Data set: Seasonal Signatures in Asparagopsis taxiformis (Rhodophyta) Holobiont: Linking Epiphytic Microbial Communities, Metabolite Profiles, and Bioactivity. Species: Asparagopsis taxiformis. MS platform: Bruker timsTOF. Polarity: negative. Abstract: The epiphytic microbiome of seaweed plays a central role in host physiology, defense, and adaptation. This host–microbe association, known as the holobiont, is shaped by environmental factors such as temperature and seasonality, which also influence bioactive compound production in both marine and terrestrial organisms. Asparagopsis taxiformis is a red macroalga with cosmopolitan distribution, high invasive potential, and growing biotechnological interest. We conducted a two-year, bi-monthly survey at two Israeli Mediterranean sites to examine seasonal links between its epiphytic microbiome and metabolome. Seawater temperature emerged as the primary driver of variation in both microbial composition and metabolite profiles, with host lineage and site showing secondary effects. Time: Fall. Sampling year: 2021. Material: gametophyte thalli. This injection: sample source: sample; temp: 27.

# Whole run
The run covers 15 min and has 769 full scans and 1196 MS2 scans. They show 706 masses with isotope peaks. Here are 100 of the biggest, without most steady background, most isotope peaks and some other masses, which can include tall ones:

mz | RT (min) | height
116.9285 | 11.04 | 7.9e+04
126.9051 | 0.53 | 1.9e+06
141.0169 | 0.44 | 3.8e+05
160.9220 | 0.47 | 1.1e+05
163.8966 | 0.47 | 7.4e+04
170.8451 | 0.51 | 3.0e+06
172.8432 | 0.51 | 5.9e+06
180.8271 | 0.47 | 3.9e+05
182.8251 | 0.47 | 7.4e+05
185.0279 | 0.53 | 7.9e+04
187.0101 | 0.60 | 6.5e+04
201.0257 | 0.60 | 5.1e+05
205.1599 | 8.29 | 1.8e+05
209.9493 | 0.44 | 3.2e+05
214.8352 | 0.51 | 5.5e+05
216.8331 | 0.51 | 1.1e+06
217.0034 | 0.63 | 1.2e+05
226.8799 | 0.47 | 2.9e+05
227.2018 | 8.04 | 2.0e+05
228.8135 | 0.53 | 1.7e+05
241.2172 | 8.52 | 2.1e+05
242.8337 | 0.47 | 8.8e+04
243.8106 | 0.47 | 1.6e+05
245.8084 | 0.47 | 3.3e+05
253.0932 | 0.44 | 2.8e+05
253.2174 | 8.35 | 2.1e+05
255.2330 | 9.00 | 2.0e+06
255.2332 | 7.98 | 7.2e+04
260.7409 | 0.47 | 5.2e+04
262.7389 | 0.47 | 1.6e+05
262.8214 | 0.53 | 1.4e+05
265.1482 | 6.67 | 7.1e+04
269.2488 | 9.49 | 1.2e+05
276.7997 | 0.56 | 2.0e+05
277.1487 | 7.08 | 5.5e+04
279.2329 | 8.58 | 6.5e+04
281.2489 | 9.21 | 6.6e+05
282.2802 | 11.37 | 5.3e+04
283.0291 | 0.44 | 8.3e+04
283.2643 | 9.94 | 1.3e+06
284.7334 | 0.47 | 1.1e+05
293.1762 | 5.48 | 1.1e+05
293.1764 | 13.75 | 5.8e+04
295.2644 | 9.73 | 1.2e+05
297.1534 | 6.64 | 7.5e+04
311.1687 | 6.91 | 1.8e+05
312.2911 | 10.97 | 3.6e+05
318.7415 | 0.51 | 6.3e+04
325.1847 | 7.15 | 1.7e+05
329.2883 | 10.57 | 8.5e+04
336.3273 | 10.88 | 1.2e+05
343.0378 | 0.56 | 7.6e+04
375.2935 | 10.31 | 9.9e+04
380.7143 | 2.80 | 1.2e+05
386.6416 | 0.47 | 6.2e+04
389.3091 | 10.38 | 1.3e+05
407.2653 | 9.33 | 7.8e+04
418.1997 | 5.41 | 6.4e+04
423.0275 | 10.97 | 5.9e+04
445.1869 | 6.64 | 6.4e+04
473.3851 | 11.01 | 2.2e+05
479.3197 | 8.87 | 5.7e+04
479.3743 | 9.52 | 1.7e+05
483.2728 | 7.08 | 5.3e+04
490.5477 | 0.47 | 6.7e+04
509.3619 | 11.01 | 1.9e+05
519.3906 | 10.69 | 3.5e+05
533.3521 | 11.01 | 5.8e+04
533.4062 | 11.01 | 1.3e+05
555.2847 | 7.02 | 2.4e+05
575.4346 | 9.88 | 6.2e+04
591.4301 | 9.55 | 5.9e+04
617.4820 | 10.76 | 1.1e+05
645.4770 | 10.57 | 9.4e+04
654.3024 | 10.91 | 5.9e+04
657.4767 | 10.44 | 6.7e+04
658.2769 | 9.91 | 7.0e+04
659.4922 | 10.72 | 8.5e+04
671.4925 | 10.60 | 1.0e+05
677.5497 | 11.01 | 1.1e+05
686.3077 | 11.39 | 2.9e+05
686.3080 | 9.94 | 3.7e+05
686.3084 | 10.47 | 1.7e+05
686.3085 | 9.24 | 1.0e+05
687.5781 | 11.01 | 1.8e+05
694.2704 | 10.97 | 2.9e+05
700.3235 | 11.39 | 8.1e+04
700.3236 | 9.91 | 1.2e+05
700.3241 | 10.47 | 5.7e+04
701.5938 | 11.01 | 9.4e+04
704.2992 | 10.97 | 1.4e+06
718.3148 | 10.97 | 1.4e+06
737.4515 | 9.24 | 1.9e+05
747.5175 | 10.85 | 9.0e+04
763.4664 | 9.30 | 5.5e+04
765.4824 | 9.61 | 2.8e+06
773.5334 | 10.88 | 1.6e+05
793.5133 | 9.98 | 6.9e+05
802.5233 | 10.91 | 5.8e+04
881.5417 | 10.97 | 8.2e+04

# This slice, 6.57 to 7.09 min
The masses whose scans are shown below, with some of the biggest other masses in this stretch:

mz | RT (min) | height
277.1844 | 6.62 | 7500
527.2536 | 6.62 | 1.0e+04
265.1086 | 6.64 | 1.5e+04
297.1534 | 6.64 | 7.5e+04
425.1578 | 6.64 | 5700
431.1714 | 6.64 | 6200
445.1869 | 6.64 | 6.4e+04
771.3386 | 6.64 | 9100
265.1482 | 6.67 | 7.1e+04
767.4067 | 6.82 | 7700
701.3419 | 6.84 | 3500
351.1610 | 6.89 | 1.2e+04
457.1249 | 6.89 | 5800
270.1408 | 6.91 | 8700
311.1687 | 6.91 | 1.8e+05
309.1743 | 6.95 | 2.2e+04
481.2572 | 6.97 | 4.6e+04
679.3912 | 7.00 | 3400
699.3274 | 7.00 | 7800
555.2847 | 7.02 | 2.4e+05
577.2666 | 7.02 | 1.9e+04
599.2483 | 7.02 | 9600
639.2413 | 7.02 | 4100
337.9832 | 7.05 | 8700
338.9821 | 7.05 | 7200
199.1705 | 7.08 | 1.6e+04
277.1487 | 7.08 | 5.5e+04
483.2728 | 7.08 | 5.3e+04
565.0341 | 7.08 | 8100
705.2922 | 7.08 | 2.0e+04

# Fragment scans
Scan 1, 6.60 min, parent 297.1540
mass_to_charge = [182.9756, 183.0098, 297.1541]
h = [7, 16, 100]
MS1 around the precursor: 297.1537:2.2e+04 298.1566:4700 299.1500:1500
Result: Ion formula C16H25O3S-; adduct and structure open. This scan alone may not settle the call.

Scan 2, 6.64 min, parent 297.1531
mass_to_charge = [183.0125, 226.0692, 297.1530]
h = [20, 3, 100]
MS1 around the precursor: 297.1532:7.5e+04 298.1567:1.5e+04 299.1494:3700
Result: Ion C16H25O3S-, likely [M-H]- of C16H26O3S; structure open. Class: Benzene and substituted derivatives.
Structure candidates for C16H26O3S [M-H]-, most likely first:
- 4-decan-5-ylbenzenesulfonic acid, CCCCCC(CCCC)c1ccc(S(=O)(=O)O)cc1 (0.10)
- something else (0.90)
Peak formulas, by exact mass:
- 297.1530: C16H25O3S- (precursor)
- 183.0125: C8H7O3S- (loss of C8H18)

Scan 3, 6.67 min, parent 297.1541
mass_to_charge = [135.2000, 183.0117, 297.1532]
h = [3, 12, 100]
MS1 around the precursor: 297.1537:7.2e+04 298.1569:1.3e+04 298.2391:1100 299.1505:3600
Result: Ion C16H25O3S-, likely [M-H]- of C16H26O3S; structure open. Class: Benzene and substituted derivatives. This scan alone may not settle the call.
Structure candidates for C16H26O3S [M-H]-, most likely first:
- 4-decan-3-ylbenzenesulfonic acid, CCCCCCCC(CC)c1ccc(S(=O)(=O)O)cc1 (0.17)
- 4-decan-2-ylbenzenesulfonic acid, CCCCCCCCC(C)c1ccc(S(=O)(=O)O)cc1 (0.06)
- 4-decylbenzenesulfonic acid, CCCCCCCCCCc1ccc(S(=O)(=O)O)cc1 (0.04)
- 4-decan-5-ylbenzenesulfonic acid, CCCCCC(CCCC)c1ccc(S(=O)(=O)O)cc1 (0.04)
- C10-LAS, CCCCCCC(CCC)c1ccc(S(=O)(=O)O)cc1 (0.03)
- something else (0.66)
Peak formulas, by exact mass:
- 297.1532: C16H25O3S- (precursor)
- 183.0117: C8H7O3S- (loss of C8H18)

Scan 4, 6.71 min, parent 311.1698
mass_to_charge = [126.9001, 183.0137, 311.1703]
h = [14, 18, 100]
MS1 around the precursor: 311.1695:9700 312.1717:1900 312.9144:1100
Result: Ion formula C17H27O3S-; adduct and structure open. This scan alone may not settle the call.

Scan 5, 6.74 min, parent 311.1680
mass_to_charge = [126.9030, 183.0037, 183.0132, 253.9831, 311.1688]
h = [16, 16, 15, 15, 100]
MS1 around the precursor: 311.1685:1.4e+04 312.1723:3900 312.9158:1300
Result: Ion formula C17H27O3S-; adduct and structure open. This scan alone may not settle the call.

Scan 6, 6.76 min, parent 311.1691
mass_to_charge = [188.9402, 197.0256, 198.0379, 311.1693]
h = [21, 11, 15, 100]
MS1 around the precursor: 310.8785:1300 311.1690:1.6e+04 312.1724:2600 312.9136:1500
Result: Tentative composition C17H27O3S-. This scan alone may not settle the call.

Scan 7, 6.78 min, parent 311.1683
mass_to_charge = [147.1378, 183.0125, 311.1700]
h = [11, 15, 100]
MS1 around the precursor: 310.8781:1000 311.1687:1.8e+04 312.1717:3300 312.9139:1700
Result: Ion C17H27O3S-, likely [M-H]- of C17H28O3S; structure open. Class: Benzene and substituted derivatives. This scan alone may not settle the call.
Structure candidates for C17H28O3S [M-H]-, most likely first:
- 4-undecan-3-ylbenzenesulfonic acid, CCCCCCCCC(CC)c1ccc(S(=O)(=O)O)cc1 (0.12)
- 4-undecan-6-ylbenzenesulfonic acid, CCCCCC(CCCCC)c1ccc(S(=O)(=O)O)cc1 (0.10)
- C11-LAS, CCCCCCC(CCCC)c1ccc(S(=O)(=O)O)cc1 (0.06)
- 4-undecan-2-ylbenzenesulfonic acid, CCCCCCCCCC(C)c1ccc(S(=O)(=O)O)cc1 (0.06)
- something else (0.66)
Peak formulas, by exact mass:
- 311.1700: C17H27O3S- (precursor)
- 183.0125: C8H7O3S- (loss of C9H20)

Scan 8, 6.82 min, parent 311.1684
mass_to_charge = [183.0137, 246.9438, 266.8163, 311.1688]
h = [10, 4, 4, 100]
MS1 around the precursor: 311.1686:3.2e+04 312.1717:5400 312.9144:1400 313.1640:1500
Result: Ion formula C17H27O3S-; adduct and structure open. This scan alone may not settle the call.

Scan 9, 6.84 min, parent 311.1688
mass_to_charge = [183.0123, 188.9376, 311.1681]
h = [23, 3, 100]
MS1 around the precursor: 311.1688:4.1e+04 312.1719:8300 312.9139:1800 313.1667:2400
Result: [M-H]- of C17H28O3S; a weak lead is 4-undecylbenzenesulfonic acid, CCCCCCCCCCCc1ccc(S(=O)(=O)O)cc1 or something close to it. Class: Benzene and substituted derivatives. This scan alone may not settle the call.
Peak formulas, by exact mass:
- 311.1681: C17H27O3S- (precursor)
- 183.0123: C8H7O3S- (loss of C9H20)

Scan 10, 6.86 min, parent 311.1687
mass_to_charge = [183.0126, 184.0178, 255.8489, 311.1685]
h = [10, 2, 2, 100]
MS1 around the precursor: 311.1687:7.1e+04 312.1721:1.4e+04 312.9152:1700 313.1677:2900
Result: [M-H]- of C17H28O3S; a weak lead is 4-undecan-3-ylbenzenesulfonic acid, CCCCCCCCC(CC)c1ccc(S(=O)(=O)O)cc1 or something close to it.
Structure candidates for C17H28O3S [M-H]-, most likely first:
- 4-undecan-3-ylbenzenesulfonic acid, CCCCCCCCC(CC)c1ccc(S(=O)(=O)O)cc1 (0.28)
- 4-undecylbenzenesulfonic acid, CCCCCCCCCCCc1ccc(S(=O)(=O)O)cc1 (0.12)
- C11-LAS, CCCCCCC(CCCC)c1ccc(S(=O)(=O)O)cc1 (0.06)
- 4-undecan-2-ylbenzenesulfonic acid, CCCCCCCCCC(C)c1ccc(S(=O)(=O)O)cc1 (0.03)
- something else (0.51)
Peak formulas, by exact mass:
- 311.1685: C17H27O3S- (precursor)
- 183.0126: C8H7O3S- (loss of C9H20)

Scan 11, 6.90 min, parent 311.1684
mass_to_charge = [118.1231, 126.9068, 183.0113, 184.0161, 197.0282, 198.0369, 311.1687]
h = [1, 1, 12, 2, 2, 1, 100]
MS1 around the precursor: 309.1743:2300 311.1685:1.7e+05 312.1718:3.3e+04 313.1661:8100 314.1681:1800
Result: Ion C17H27O3S-, likely [M-H]- of C17H28O3S; structure open. This scan alone may not settle the call.
Structure candidates for C17H28O3S [M-H]-, most likely first:
- 4-undecylbenzenesulfonic acid, CCCCCCCCCCCc1ccc(S(=O)(=O)O)cc1 (0.42)
- C11-LAS, CCCCCCC(CCCC)c1ccc(S(=O)(=O)O)cc1 (0.08)
- 4-undecan-3-ylbenzenesulfonic acid, CCCCCCCCC(CC)c1ccc(S(=O)(=O)O)cc1 (0.04)
- something else (0.46)
Peak formulas, by exact mass:
- 311.1687: C17H27O3S- (precursor)
- 197.0282: C9H9O3S- (loss of C8H18)
- 183.0113: C8H7O3S- (loss of C9H20)

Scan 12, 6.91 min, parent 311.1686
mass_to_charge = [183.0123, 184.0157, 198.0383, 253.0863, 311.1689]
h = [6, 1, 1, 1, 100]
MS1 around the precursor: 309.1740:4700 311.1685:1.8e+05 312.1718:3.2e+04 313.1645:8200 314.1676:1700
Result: Ion C17H27O3S-, likely [M-H]- of C17H28O3S; structure open. Class: Benzene and substituted derivatives. This scan alone may not settle the call.
Structure candidates for C17H28O3S [M-H]-, most likely first:
- 4-undecan-3-ylbenzenesulfonic acid, CCCCCCCCC(CC)c1ccc(S(=O)(=O)O)cc1 (0.12)
- 4-undecan-6-ylbenzenesulfonic acid, CCCCCC(CCCCC)c1ccc(S(=O)(=O)O)cc1 (0.10)
- C11-LAS, CCCCCCC(CCCC)c1ccc(S(=O)(=O)O)cc1 (0.06)
- 4-undecan-2-ylbenzenesulfonic acid, CCCCCCCCCC(C)c1ccc(S(=O)(=O)O)cc1 (0.06)
- something else (0.66)
Peak formulas, by exact mass:
- 311.1689: C17H27O3S- (precursor)
- 183.0123: C8H7O3S- (loss of C9H20)

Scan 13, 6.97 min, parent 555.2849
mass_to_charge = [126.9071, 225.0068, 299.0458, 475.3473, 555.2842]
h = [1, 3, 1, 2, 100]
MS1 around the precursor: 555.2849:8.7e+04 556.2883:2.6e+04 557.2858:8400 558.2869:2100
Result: Ion C25H47O11S-, likely [M-H]- of C25H48O11S; structure open.

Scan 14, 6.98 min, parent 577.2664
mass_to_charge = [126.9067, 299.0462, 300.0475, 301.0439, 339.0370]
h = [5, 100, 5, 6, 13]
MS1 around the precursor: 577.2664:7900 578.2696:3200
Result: Comes out with scan 13, and together they fit one molecule, C25H48O11S, as [M-H]- there and [M+Na-2H]- here. That would make the ion C25H46NaO11S-.

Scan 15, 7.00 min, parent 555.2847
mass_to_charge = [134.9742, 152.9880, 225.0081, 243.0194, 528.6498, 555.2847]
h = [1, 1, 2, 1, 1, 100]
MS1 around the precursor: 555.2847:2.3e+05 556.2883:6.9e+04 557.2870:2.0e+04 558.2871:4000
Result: Tentative composition C25H47O11S-. This scan alone may not settle the call.

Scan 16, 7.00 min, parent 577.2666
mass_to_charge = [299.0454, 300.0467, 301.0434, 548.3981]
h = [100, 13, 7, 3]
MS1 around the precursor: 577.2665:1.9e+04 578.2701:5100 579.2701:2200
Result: Comes out with scan 13, and the two masses fit one molecule, C25H48O11S, as [M-H]- there and [M+Na-2H]- here. Tentatively the lipid SQMG 16:0 (C25H48O11S, [M+Na-2H]-). Another ion of the same compound would help confirm this.
Peak formulas, by exact mass:
- 299.0454: C9H15O9S-

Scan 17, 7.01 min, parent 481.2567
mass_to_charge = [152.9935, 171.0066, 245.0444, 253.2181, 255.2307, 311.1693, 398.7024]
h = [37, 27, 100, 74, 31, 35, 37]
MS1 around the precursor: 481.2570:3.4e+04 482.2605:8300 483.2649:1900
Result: Ion formula C22H42O9P-; adduct and structure open.

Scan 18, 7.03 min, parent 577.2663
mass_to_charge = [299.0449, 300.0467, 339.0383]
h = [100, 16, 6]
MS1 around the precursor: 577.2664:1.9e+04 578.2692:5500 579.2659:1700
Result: Elutes with scan 13, and together they fit one molecule, C25H48O11S, as [M-H]- there and [M+Na-2H]- here. Tentatively the lipid SQMG 16:0 (C25H48O11S, [M+Na-2H]-). Another ion of the same compound would help confirm this.
Peak formulas, by exact mass:
- 299.0449: C9H15O9S-

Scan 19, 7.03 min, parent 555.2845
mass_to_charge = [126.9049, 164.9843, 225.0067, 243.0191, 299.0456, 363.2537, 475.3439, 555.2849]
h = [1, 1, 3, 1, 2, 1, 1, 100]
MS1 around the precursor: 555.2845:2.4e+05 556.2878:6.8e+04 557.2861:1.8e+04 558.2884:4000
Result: Appears at about the same time as scan 16, and together they fit one molecule, C25H48O11S, as [M+Na-2H]- there and [M-H]- here. Tentatively the lipid SQMG 16:0 (C25H48O11S, [M-H]-).
Peak formulas, by exact mass:
- 555.2849: C25H47O11S- (precursor)
- 363.2537: C22H35O4-
- 299.0456: C9H15O9S-
- 243.0191: C6H11O8S-
- 225.0067: C6H9O7S-

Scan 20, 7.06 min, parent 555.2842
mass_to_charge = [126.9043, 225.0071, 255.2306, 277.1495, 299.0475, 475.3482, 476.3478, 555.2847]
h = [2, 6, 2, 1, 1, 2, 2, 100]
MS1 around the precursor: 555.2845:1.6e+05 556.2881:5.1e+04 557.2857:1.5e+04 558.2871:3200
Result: Comes out with scan 16, and the two masses fit one molecule, C25H48O11S, as [M+Na-2H]- there and [M-H]- here. So this ion is probably C25H47O11S-.

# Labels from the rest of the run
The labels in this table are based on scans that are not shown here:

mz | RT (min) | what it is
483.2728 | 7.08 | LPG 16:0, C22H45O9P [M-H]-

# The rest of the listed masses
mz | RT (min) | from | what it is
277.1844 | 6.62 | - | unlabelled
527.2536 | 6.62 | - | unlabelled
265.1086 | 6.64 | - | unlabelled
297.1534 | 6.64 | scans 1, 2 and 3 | probably C16H26O3S [M-H]-
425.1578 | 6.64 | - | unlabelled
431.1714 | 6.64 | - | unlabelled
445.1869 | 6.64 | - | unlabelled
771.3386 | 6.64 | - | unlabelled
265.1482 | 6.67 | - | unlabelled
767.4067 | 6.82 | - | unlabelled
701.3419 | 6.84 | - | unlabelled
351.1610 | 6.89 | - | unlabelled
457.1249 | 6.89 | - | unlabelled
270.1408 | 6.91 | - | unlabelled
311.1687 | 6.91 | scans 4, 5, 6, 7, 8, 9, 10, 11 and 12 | tentatively 4-undecylbenzenesulfonic acid or an isomer, C17H28O3S [M-H]-, usually a lab contaminant
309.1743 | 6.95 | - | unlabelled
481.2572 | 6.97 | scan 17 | probably C22H42O9P-
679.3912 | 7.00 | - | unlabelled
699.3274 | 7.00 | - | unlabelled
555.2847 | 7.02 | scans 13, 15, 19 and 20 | tentatively SQMG 16:0, C25H48O11S [M-H]-
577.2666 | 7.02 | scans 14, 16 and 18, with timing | probably [M+Na-2H]- of the molecule that gives 555.2847 (tentatively SQMG 16:0)
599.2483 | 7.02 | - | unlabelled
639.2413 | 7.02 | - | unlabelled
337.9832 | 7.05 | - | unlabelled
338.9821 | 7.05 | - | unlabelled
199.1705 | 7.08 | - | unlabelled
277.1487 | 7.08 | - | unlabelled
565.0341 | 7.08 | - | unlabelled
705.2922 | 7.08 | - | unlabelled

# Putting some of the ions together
- At 7.02 min, 2 masses probably come from one molecule, tentatively SQMG 16:0 (C25H48O11S): 555.2847 [M-H]- and 577.2666 [M+Na-2H]-.